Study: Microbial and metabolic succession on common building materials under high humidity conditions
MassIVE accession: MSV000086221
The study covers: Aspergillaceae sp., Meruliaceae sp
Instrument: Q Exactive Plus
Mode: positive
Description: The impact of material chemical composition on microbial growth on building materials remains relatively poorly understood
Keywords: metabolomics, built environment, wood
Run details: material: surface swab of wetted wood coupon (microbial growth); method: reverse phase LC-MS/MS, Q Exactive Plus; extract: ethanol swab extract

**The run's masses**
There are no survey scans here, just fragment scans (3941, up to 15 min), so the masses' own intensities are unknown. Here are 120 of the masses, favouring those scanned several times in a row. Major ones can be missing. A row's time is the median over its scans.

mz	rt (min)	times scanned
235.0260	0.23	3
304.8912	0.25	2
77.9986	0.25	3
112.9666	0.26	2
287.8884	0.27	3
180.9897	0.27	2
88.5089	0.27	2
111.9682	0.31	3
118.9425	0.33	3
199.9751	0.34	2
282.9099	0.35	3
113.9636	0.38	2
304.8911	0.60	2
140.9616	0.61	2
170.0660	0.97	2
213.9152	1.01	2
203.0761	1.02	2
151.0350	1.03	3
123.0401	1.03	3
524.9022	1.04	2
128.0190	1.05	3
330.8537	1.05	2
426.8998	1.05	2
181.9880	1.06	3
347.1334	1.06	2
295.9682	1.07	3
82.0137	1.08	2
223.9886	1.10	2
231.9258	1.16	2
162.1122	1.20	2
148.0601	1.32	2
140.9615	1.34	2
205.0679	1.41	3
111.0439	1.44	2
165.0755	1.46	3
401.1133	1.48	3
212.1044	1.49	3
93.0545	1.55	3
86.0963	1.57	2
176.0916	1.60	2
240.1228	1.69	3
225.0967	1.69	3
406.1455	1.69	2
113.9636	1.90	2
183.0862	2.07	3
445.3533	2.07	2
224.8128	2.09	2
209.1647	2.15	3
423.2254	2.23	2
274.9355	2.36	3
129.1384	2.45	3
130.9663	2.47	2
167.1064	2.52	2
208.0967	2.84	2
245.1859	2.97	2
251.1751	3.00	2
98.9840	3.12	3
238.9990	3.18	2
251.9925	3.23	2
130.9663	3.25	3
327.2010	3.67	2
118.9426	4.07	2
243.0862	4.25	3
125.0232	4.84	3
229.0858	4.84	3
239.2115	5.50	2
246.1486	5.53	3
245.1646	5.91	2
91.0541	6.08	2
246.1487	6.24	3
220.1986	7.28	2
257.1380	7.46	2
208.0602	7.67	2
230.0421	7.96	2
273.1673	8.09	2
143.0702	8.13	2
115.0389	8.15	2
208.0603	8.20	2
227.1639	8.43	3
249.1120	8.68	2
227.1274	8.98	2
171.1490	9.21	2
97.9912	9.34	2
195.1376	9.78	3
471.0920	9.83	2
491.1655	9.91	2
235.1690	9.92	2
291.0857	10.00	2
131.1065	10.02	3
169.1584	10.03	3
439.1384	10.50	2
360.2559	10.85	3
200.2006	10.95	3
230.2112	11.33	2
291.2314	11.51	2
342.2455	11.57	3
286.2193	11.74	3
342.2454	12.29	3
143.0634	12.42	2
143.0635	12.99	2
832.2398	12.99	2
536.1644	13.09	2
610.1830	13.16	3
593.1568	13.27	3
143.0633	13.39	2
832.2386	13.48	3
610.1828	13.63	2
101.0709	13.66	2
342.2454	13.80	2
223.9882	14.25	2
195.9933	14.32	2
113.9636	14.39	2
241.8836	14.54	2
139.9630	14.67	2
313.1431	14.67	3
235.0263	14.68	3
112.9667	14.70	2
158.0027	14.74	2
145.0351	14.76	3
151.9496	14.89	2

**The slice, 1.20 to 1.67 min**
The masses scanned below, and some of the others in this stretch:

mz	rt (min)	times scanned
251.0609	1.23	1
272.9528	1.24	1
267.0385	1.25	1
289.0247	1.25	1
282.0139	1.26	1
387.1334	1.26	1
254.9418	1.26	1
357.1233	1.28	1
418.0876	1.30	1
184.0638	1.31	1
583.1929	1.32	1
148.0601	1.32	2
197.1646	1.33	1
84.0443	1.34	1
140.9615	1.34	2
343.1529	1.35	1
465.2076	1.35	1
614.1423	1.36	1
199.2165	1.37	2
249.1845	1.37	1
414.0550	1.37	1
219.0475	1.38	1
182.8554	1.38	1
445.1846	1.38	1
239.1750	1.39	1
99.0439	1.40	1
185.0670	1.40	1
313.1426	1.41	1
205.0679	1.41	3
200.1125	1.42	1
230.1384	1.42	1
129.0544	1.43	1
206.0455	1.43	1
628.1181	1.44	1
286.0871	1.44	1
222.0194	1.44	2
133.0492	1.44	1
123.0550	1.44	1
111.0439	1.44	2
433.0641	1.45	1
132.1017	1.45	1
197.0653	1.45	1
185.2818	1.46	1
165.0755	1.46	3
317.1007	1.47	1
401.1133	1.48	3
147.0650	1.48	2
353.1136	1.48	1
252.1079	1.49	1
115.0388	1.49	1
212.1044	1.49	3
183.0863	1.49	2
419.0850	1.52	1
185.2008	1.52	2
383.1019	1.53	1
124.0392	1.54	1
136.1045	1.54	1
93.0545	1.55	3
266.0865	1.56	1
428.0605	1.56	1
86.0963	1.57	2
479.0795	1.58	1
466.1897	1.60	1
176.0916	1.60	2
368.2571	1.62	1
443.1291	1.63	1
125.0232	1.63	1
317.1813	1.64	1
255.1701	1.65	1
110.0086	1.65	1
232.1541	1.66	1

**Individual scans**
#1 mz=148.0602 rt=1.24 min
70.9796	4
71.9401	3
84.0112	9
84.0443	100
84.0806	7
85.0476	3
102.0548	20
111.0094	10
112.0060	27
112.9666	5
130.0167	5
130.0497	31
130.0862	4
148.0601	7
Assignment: Tentatively glutamic acid, NC(CCC(=O)O)C(=O)O (C5H9NO4, [M+H]+). A better scan would help confirm this. Estimated probability 0.54.
Peak formulas, by exact mass: 148.0601 = C5H10NO4+ (precursor) | 130.0497 = C5H8NO3+ loss of H2O | 102.0548 = C4H8NO2+ loss of CH2O2 | 84.0443 = C4H6NO+ loss of CH2O2 + H2O
Structure candidates for C5H9NO4 [M+H]+, most likely first: glutamic acid, NC(CCC(=O)O)C(=O)O: 0.54 | 4-Hydroxyglutamate semialdehyde, NC(CC(O)C=O)C(=O)O: 0.05 | 3,5-dihydroxypyrrolidine-2-carboxylic acid, O=C(O)C1NC(O)CC1O: 0.03 | none of these: 0.38

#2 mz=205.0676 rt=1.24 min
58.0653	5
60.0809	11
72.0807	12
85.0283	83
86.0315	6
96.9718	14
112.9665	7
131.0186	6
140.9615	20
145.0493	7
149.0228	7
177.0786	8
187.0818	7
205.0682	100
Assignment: [M+Na]+ of C6H14O6; probably Mannitol, OCC(O)C(O)C(O)C(O)CO or a near isomer. A better scan would help confirm this. Estimated probability 0.71.
Peak formulas, by exact mass: 205.0682 = C6H14NaO6+ (precursor) | 145.0493 = C6H9O4+ | 85.0283 = C4H5O2+
Structure candidates for C6H14O6 [M+Na]+, most likely first: Mannitol, OCC(O)C(O)C(O)C(O)CO: 0.35 | 2-(hydroxymethyl)pentane-1,2,3,4,5-pentol, OCC(O)C(O)C(O)(CO)CO: 0.03 | none of these: 0.62

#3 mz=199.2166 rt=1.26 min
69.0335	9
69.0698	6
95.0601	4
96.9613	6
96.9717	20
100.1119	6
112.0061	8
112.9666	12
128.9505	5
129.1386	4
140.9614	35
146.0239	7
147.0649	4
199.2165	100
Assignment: Best ion formula, uncertain: C12H27N2+. Another ion of the same compound would help confirm this.

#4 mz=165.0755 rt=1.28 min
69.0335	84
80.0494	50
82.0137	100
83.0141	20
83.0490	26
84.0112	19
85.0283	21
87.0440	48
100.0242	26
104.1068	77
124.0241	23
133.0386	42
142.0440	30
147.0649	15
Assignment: C6H13O5+; most likely C6H12O5 as [M+H]+. No structure assigned. Much of the strong signal is not assigned to this ion.

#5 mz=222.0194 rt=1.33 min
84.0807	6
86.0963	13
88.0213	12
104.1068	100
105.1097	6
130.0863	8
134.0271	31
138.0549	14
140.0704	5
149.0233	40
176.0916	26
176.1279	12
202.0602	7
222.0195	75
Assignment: Best ion formula, uncertain: C5H13KNO4S+. Another ion of the same compound would help confirm this.

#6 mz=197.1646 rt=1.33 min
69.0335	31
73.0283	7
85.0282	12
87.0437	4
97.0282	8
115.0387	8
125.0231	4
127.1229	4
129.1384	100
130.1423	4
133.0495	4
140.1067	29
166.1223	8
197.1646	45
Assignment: C11H21N2O+; most likely C11H20N2O as [M+H]+. No structure assigned. Estimated probability 0.98.
Peak formulas, by exact mass: 197.1646 = C11H21N2O+ (precursor) | 166.1223 = C10H16NO+ loss of CH5N | 140.1067 = C8H14NO+ loss of C3H7N | 129.1384 = C7H17N2+ loss of C4H4O | 69.0335 = C4H5O+

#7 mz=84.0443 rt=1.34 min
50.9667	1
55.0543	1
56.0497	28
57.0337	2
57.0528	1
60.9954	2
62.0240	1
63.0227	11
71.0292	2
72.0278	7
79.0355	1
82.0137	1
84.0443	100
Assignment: C4H6NO+; most likely C4H5NO as [M+H]+. No structure assigned. Estimated probability 0.84.
Peak formulas, by exact mass: 84.0443 = C4H6NO+ (precursor) | 57.0337 = C3H5O+ loss of HCN | 56.0497 = C3H6N+ loss of CO

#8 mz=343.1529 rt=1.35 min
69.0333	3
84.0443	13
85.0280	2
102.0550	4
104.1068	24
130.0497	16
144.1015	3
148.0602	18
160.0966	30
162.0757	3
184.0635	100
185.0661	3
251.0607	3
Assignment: Fragments with one fitting formula: 160.0966 C7H14NO3+, 130.0497 C5H8NO3+, 104.1068 C5H14NO+, 84.0443 C4H6NO+. Possible markers: 104.1068 (choline). Formula candidates: C12H27N2O7S+ 0.08.

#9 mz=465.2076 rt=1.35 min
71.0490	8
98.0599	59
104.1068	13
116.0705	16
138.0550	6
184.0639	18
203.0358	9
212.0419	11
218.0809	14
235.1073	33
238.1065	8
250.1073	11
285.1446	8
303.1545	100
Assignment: Tentatively COC1=C(NC(CCC(N)=O)COC2OC(CO)C(O)C(O)C2O)CC(O)(CO)CC1=O or a related isomer (C19H32N2O11, [M+H]+). Estimated probability 0.51.
Peak formulas, by exact mass: 303.1545 = C13H23N2O6+ | 285.1446 = C13H21N2O5+ | 250.1073 = C13H16NO4+ | 238.1065 = C12H16NO4+ | 235.1073 = C12H15N2O3+ | 218.0809 = C12H12NO3+ | 212.0419 = C8H8N2O5+• | 184.0639 = C11H8N2O+• | 138.0550 = C7H8NO2+ | 116.0705 = C5H10NO2+ | 104.1068 = C5H14NO+ | 98.0599 = C5H8NO+ | 71.0490 = C4H7O+
Structure candidates for C19H32N2O11 [M+H]+, most likely first: COC1=C(NC(CCC(N)=O)COC2OC(CO)C(O)C(O)C2O)CC(O)(CO)CC1=O: 0.26 | COC1=C(NC(CCC(N)=O)COC2C(CO)OC(O)C(O)C2O)CC(O)(CO)CC1=O: 0.13 | none of these: 0.61

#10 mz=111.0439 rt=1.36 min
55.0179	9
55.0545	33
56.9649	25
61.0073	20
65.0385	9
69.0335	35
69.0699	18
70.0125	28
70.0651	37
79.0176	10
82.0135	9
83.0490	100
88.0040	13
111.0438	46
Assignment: Losses from the precursor: CO to 83.0490, C2H2O to 69.0335. Fragments with one fitting formula: 83.0490 C5H7O+, 79.0176 C5H3O+, 69.0335 C4H5O+, 65.0385 C5H5+, 55.0545 C4H7+, 55.0179 C3H3O+.

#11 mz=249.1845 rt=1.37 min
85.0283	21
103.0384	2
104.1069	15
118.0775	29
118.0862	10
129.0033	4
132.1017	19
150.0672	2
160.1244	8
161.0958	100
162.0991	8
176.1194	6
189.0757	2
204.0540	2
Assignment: C16H25O2+; most likely C16H24O2 as [M+H]+. No structure assigned. Estimated probability 0.83.
Peak formulas, by exact mass: 161.0958 = C11H13O+ loss of C5H12O | 118.0775 = C9H10+• | 85.0283 = C4H5O2+

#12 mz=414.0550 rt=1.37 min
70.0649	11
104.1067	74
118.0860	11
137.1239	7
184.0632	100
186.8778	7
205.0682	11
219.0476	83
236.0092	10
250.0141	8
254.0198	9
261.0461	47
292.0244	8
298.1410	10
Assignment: Fragments with one fitting formula: 118.0860 C5H12NO2+, 104.1067 C5H14NO+, 70.0649 C4H8N+. Possible markers: 104.1067 (choline). Formula candidates: C16H14F2N3O6S+ 0.16.

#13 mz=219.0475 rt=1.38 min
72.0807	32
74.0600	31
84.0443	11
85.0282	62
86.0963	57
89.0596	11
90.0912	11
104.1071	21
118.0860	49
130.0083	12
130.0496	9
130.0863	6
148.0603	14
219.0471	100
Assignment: Fragments with one fitting formula: 89.0596 C4H9O2+, 84.0443 C4H6NO+. Possible markers: 89.0596 (polyethylene glycol unit), 84.0443 (glutamate or glutamine fragment).

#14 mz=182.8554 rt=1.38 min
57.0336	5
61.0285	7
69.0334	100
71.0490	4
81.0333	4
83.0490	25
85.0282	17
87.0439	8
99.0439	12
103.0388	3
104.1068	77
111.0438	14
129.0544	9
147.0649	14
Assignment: Not annotated.

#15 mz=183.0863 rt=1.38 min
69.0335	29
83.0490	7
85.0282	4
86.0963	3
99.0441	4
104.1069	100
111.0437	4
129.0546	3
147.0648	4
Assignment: Appears at about the same time as scan 2, and together they fit one molecule, C6H14O6, as [M+Na]+ there and [M+H]+ here. [M+H]+ of C6H14O6; probably Mannitol, OCC(O)C(O)C(O)C(O)CO or a near isomer. Much of the strong signal is not assigned to this ion.

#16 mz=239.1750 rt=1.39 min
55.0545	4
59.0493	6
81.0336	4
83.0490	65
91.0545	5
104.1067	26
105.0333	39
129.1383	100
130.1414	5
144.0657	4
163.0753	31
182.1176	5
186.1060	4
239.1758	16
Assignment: Best ion formula, uncertain: C13H23N2O2+. Another ion of the same compound would help confirm this. Estimated probability 0.59.
Peak formulas, by exact mass: 239.1758 = C13H23N2O2+ (precursor) | 182.1176 = C10H16NO2+ loss of C3H7N | 129.1383 = C7H17N2+ | 105.0333 = C7H5O+ | 104.1067 = C5H14NO+ | 91.0545 = C7H7+ | 83.0490 = C5H7O+ | 59.0493 = C3H7O+ | 55.0545 = C4H7+

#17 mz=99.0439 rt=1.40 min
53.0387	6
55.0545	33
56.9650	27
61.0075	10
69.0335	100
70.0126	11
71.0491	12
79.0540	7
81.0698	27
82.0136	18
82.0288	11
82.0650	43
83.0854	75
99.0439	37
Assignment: The ion is C5H7O2+. Possibly formed in the source.

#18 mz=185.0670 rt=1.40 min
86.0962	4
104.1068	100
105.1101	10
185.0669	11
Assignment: [M+H]+ of C5H13NO4S, probably choline sulfate, C[N+](C)(C)CCOS(=O)(=O)[O-]. Estimated probability 0.78. Likely class: Organic sulfuric acids and derivatives. What was isolated is the M+1 isotope of that ion.

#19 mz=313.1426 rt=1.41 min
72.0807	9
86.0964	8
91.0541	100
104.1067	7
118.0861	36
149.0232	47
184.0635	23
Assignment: [M+H]+ of C19H20O4; probably Benzyl butyl phthalate, CCCCOC(=O)c1ccccc1C(=O)OCc1ccccc1 or a near isomer. Estimated probability 0.84. Likely class: Benzene and substituted derivatives.
Peak formulas, by exact mass: 149.0232 = C8H5O3+ | 91.0541 = C7H7+

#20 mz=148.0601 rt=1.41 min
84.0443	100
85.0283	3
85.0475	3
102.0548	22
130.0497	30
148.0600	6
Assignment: glutamic acid, C5H9NO4, [M+H]+, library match (level 2). SMILES NC(CCC(=O)O)C(=O)O.
Peak formulas, by exact mass: 148.0600 = C5H10NO4+ (precursor) | 130.0497 = C5H8NO3+ loss of H2O | 102.0548 = C4H8NO2+ loss of CH2O2 | 85.0283 = C4H5O2+ loss of CH5NO2 | 84.0443 = C4H6NO+ loss of CH2O2 + H2O

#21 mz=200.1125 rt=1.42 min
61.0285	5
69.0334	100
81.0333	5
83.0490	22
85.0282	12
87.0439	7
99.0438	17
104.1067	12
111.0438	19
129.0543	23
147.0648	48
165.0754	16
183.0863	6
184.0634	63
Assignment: Elutes with scan 2, and together they fit one molecule, C6H14O6, as [M+Na]+ there and [M+NH4]+ here. Tentatively Mannitol, OCC(O)C(O)C(O)C(O)CO or a related isomer (C6H14O6, [M+NH4]+). Estimated probability 0.65. Likely class: Organooxygen compounds.
Peak formulas, by exact mass: 183.0863 = C6H15O6+ loss of NH3 | 165.0754 = C6H13O5+ loss of H2O + NH3 | 147.0648 = C6H11O4+ loss of 2 H2O + NH3 | 129.0543 = C6H9O3+ | 111.0438 = C6H7O2+ | 99.0438 = C5H7O2+ | 87.0439 = C4H7O2+ | 85.0282 = C4H5O2+ | 83.0490 = C5H7O+ | 81.0333 = C5H5O+ | 69.0334 = C4H5O+ | 61.0285 = C2H5O2+

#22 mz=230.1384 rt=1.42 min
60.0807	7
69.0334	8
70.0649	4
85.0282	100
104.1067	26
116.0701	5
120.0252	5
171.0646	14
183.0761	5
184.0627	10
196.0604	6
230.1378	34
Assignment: Lipid: CAR 4:1 (C11H19NO4, [M+H]+).
Peak formulas, by exact mass: 230.1378 = C11H20NO4+ (precursor) | 171.0646 = C8H11O4+ loss of C3H9N | 116.0701 = C5H10NO2+ | 104.1067 = C5H14NO+ | 85.0282 = C4H5O2+ | 70.0649 = C4H8N+ | 69.0334 = C4H5O+ | 60.0807 = C3H10N+

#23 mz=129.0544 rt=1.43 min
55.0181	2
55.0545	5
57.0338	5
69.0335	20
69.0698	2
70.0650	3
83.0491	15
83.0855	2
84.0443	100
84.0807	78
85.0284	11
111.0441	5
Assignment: Losses from the precursor: CH2O2 to 83.0491, C2H4O2 to 69.0335. Fragments with one fitting formula: 111.0441 C6H7O2+, 85.0284 C4H5O2+, 84.0443 C4H6NO+, 83.0491 C5H7O+, 69.0335 C4H5O+, 57.0338 C3H5O+, 55.0545 C4H7+. Possible markers: 84.0443 (glutamate or glutamine fragment).

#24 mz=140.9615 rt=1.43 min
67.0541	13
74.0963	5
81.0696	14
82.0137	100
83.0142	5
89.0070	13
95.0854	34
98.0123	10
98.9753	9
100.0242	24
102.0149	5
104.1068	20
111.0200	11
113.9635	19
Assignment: Unassigned.

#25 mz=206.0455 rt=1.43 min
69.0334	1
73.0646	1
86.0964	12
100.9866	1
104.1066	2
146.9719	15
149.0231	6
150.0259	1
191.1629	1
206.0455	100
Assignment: [M+Na]+ of C5H13NO4S, probably choline sulfate, C[N+](C)(C)CCOS(=O)(=O)[O-]. Estimated probability 0.74.
Peak formulas, by exact mass: 206.0455 = C5H13NNaO4S+ (precursor) | 146.9719 = C2H4NaO4S+ loss of C3H9N | 86.0964 = C5H12N+ | 73.0646 = C4H9O+ | 69.0334 = C4H5O+
Structure candidates for C5H13NO4S [M+Na]+, most likely first: choline sulfate, C[N+](C)(C)CCOS(=O)(=O)[O-]: 0.74 | none of these: 0.26

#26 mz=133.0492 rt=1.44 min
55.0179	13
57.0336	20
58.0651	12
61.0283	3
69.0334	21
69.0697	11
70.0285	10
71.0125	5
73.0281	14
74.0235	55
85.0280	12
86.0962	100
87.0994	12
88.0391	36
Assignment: Losses from the precursor: C2H4O2 to 73.0281, CH2O2 + H2O to 69.0334. Fragments with one fitting formula: 88.0391 C3H6NO2+, 85.0280 C4H5O2+, 74.0235 C2H4NO2+, 73.0281 C3H5O2+, 71.0125 C3H3O2+, 70.0285 C3H4NO+, 69.0334 C4H5O+, 57.0336 C3H5O+, 55.0179 C3H3O+.

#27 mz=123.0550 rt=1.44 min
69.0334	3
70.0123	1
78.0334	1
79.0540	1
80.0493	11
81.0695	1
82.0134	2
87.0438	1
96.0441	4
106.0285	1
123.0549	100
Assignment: Tentatively Nicotinamide, NC(=O)c1cccnc1 (C6H6N2O, [M+H]+). Estimated probability 0.55.
Peak formulas, by exact mass: 123.0549 = C6H7N2O+ (precursor) | 106.0285 = C6H4NO+ loss of NH3 | 96.0441 = C5H6NO+ loss of HCN | 80.0493 = C5H6N+ loss of HNCO | 78.0334 = C5H4N+ loss of CH3NO | 69.0334 = C4H5O+ loss of C2H2N2
Structure candidates, most likely first: Nicotinamide, NC(=O)c1cccnc1 as [M+H]+: 0.55 | Isonicotinamide, NC(=O)c1ccncc1 as [M+H]+: 0.10 | pyridin-1-ium-1-carboxamide, NC(=O)[n+]1ccccc1 as [M]+: 0.03 | none of these: 0.32

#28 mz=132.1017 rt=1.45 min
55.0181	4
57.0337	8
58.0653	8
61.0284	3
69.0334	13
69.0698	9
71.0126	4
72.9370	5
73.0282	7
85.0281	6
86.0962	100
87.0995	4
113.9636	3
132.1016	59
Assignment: C6H14NO2+; most likely C6H13NO2 as [M+H]+. No structure assigned. Estimated probability 0.99. Likely class: Carboxylic acids and derivatives.
Peak formulas, by exact mass: 132.1016 = C6H14NO2+ (precursor) | 86.0962 = C5H12N+ loss of CH2O2 | 73.0282 = C3H5O2+ loss of C3H9N | 71.0126 = C3H3O2+ | 69.0698 = C5H9+ loss of CH5NO2 | 69.0334 = C4H5O+ | 58.0653 = C3H8N+ loss of C3H6O2 | 57.0337 = C3H5O+ loss of C3H9NO | 55.0181 = C3H3O+
Structure candidates for C6H13NO2 [M+H]+, most likely first: Leucine, CC(C)CC(N)C(=O)O: 0.48 | Isoleucine, CCC(C)C(N)C(=O)O: 0.07 | none of these: 0.45

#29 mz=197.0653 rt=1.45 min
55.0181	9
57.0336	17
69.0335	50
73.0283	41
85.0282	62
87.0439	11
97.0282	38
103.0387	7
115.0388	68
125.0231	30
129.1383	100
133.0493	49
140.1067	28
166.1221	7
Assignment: [M+H]+ of C6H12O7; probably Gluconic acid, O=C(O)C(O)C(O)C(O)C(O)CO or a near isomer. Estimated probability 0.80. Likely class: Organooxygen compounds.
Peak formulas, by exact mass: 133.0493 = C5H9O4+ loss of CH2O2 + H2O | 125.0231 = C6H5O3+ | 115.0388 = C5H7O3+ | 103.0387 = C4H7O3+ loss of C2H6O4 | 97.0282 = C5H5O2+ | 87.0439 = C4H7O2+ | 85.0282 = C4H5O2+ | 73.0283 = C3H5O2+ | 69.0335 = C4H5O+ | 57.0336 = C3H5O+ | 55.0181 = C3H3O+

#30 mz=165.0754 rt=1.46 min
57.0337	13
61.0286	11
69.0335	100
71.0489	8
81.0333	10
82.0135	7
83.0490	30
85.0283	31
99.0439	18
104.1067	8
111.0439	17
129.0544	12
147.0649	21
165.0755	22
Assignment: The ion is C6H13O5+. Estimated probability 1.00. Likely class: Organooxygen compounds. Possibly formed in the source.
Peak formulas, by exact mass: 165.0755 = C6H13O5+ (precursor) | 147.0649 = C6H11O4+ loss of H2O | 129.0544 = C6H9O3+ loss of 2 H2O | 111.0439 = C6H7O2+ loss of 3 H2O | 99.0439 = C5H7O2+ | 85.0283 = C4H5O2+ | 83.0490 = C5H7O+ | 81.0333 = C5H5O+ | 71.0489 = C4H7O+ loss of C2H6O4 | 69.0335 = C4H5O+ | 61.0286 = C2H5O2+ | 57.0337 = C3H5O+

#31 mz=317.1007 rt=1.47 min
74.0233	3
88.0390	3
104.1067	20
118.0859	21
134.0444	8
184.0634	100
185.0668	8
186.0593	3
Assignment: Fragments with one fitting formula: 118.0859 C5H12NO2+, 104.1067 C5H14NO+. Possible markers: 104.1067 (choline). Formula candidates: C11H18N4O5P+ 0.10.

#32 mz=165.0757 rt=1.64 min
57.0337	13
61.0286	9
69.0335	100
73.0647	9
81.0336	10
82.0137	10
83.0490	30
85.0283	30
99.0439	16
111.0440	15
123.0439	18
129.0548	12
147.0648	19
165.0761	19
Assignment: The ion is C6H13O5+. Estimated probability 1.00. Likely class: Organooxygen compounds.
Peak formulas, by exact mass: 165.0761 = C6H13O5+ (precursor) | 147.0648 = C6H11O4+ loss of H2O | 129.0548 = C6H9O3+ loss of 2 H2O | 111.0440 = C6H7O2+ loss of 3 H2O | 99.0439 = C5H7O2+ | 85.0283 = C4H5O2+ | 83.0490 = C5H7O+ | 81.0336 = C5H5O+ | 73.0647 = C4H9O+ loss of C2H4O4 | 69.0335 = C4H5O+ | 61.0286 = C2H5O2+ | 57.0337 = C3H5O+

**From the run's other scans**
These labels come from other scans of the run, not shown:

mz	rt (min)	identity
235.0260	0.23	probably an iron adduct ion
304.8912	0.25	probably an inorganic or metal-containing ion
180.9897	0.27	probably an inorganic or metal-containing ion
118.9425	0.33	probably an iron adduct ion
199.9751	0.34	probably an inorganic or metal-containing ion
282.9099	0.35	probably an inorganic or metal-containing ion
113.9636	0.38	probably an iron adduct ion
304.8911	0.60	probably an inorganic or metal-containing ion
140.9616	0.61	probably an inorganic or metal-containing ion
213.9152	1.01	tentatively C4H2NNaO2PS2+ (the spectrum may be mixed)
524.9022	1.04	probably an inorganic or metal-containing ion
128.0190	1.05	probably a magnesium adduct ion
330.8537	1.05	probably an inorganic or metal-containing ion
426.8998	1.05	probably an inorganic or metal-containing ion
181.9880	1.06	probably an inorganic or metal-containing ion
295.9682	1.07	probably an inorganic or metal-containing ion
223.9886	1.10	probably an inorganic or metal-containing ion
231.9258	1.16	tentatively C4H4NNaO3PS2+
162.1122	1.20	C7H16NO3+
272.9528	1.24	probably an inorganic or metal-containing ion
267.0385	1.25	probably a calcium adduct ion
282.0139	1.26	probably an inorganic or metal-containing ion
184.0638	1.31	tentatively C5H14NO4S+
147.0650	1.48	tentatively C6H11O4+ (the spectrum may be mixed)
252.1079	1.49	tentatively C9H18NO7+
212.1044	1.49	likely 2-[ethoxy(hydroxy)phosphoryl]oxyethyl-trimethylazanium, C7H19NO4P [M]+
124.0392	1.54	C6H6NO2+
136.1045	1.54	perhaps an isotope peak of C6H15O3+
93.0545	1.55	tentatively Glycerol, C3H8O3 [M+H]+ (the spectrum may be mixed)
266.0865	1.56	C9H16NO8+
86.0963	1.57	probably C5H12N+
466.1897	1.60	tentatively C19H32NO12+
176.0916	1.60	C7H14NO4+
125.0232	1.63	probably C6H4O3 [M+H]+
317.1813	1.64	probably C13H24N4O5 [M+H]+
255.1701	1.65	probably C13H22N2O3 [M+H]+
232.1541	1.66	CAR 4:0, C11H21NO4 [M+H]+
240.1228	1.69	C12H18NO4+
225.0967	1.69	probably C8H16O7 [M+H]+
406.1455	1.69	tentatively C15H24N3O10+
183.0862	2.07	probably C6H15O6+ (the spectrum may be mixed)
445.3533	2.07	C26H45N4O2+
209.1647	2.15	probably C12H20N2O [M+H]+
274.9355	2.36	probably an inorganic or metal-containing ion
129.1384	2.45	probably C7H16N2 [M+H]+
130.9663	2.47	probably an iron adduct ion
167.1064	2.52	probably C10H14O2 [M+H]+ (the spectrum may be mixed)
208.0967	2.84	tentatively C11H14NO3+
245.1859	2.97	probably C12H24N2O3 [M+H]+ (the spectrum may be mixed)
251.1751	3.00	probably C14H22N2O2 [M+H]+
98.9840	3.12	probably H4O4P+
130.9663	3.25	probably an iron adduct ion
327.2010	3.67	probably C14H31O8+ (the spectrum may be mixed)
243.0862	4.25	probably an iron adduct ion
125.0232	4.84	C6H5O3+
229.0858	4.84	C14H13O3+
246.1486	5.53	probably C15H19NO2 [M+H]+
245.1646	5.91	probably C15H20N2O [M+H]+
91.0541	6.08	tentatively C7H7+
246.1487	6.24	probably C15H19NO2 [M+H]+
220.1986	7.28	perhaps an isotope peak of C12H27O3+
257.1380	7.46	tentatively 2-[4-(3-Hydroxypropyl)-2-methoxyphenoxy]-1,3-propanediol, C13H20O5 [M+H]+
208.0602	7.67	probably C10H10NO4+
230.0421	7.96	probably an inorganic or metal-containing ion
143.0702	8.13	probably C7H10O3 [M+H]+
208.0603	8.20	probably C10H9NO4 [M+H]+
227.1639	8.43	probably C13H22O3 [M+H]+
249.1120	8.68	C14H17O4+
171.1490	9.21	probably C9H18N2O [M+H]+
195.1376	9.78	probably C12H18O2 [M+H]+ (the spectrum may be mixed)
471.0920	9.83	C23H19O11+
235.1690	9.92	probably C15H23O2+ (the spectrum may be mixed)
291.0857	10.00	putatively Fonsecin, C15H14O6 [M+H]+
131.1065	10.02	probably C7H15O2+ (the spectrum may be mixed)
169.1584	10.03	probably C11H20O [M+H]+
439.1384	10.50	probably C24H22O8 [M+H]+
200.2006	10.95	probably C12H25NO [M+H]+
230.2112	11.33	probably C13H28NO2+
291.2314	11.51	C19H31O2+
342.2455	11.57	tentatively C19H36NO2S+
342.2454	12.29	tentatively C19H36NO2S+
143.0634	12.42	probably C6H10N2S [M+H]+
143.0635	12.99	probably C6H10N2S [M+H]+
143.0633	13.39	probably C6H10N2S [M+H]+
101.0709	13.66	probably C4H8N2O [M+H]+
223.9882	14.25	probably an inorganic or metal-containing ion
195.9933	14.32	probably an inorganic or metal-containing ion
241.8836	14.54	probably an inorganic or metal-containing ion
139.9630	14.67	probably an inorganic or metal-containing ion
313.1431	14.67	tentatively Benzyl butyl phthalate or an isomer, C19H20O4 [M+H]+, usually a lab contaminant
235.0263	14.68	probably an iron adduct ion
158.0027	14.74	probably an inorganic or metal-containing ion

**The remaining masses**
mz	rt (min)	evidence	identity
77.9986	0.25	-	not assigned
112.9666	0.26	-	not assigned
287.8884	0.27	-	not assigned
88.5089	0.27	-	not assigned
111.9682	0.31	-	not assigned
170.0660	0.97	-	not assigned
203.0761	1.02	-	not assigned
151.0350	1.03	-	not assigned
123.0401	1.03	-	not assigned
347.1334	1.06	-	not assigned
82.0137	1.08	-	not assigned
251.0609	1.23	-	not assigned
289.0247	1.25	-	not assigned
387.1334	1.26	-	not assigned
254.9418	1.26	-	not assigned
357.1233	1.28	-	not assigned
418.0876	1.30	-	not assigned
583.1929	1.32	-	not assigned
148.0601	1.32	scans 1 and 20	putatively glutamic acid, C5H9NO4 [M+H]+
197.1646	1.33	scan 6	probably C11H20N2O [M+H]+
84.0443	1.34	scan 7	probably C4H5NO [M+H]+
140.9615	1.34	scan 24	not assigned
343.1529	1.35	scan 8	not assigned
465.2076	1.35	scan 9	tentatively COC1=C(NC(CCC(N)=O)COC2OC(CO)C(O)C(O)C2O)CC(O)(CO)CC1=O or an isomer, C19H32N2O11 [M+H]+
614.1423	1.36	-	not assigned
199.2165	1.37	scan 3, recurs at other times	tentatively C12H27N2+ (perhaps background, or a peak's tail)
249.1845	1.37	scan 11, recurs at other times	probably C16H24O2 [M+H]+ (perhaps background, or a peak's tail)
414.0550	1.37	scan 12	not assigned
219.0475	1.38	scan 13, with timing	probably [M+Na]+ of the molecule that gives 197.0653 (likely Gluconic acid or an isomer)
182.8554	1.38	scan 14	not assigned
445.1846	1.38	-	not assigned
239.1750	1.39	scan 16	tentatively C13H23N2O2+
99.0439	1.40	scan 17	probably C5H7O2+
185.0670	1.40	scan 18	perhaps an isotope peak of C5H14NO4S+
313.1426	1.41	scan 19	likely Benzyl butyl phthalate or an isomer, C19H20O4 [M+H]+, usually a lab contaminant
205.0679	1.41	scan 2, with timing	probably [M+Na]+ of the molecule that gives 183.0863 (likely Mannitol or an isomer)
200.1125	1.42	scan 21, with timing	probably [M+NH4]+ of the molecule that gives 183.0863 (likely Mannitol or an isomer)
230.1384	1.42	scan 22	CAR 4:1, C11H19NO4 [M+H]+
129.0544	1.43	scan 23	not assigned
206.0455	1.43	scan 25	likely choline sulfate, C5H13NO4S [M+Na]+
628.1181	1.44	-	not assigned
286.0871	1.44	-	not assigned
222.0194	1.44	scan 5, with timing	probably [M+K]+ of the molecule that gives 206.0455 (likely choline sulfate)
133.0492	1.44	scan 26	not assigned
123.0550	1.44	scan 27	tentatively Nicotinamide, C6H6N2O [M+H]+
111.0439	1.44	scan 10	not assigned
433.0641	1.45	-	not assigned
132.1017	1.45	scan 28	probably C6H13NO2 [M+H]+
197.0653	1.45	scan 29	likely Gluconic acid or an isomer, C6H12O7 [M+H]+
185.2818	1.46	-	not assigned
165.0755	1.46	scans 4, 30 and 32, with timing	probably [M+H-H2O]+ of the molecule that gives 183.0863 (likely Mannitol or an isomer)
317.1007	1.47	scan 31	not assigned
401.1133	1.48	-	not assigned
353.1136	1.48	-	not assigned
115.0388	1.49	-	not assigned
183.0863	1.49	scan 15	likely Mannitol or an isomer, C6H14O6 [M+H]+ (the spectrum may be mixed)
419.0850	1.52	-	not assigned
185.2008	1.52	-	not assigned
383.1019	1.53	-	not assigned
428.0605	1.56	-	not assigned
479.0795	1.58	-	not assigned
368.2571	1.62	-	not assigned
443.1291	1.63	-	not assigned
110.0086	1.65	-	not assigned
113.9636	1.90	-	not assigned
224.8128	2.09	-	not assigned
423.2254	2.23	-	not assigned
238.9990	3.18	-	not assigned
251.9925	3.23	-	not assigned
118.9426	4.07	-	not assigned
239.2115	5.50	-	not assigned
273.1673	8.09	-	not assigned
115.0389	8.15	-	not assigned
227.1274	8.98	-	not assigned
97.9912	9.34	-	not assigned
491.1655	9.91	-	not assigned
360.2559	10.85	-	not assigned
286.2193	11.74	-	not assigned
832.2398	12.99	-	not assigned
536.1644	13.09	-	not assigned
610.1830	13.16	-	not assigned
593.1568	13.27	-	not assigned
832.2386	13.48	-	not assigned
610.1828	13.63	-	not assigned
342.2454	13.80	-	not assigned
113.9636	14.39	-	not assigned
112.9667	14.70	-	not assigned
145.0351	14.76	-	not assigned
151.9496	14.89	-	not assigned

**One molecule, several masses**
- At 1.43 min, 2 masses probably come from one molecule, likely choline sulfate (C5H13NO4S): 206.0455 [M+Na]+ and 222.0194 [M+K]+.
- At 1.45 min, 2 masses probably come from one molecule, likely Gluconic acid or an isomer (C6H12O7): 197.0653 [M+H]+ and 219.0475 [M+Na]+.
- At 1.49 min, 4 masses probably come from one molecule, likely Mannitol or an isomer (C6H14O6): 183.0863 [M+H]+, 205.0679 [M+Na]+, 200.1125 [M+NH4]+ and 165.0755 [M+H-H2O]+.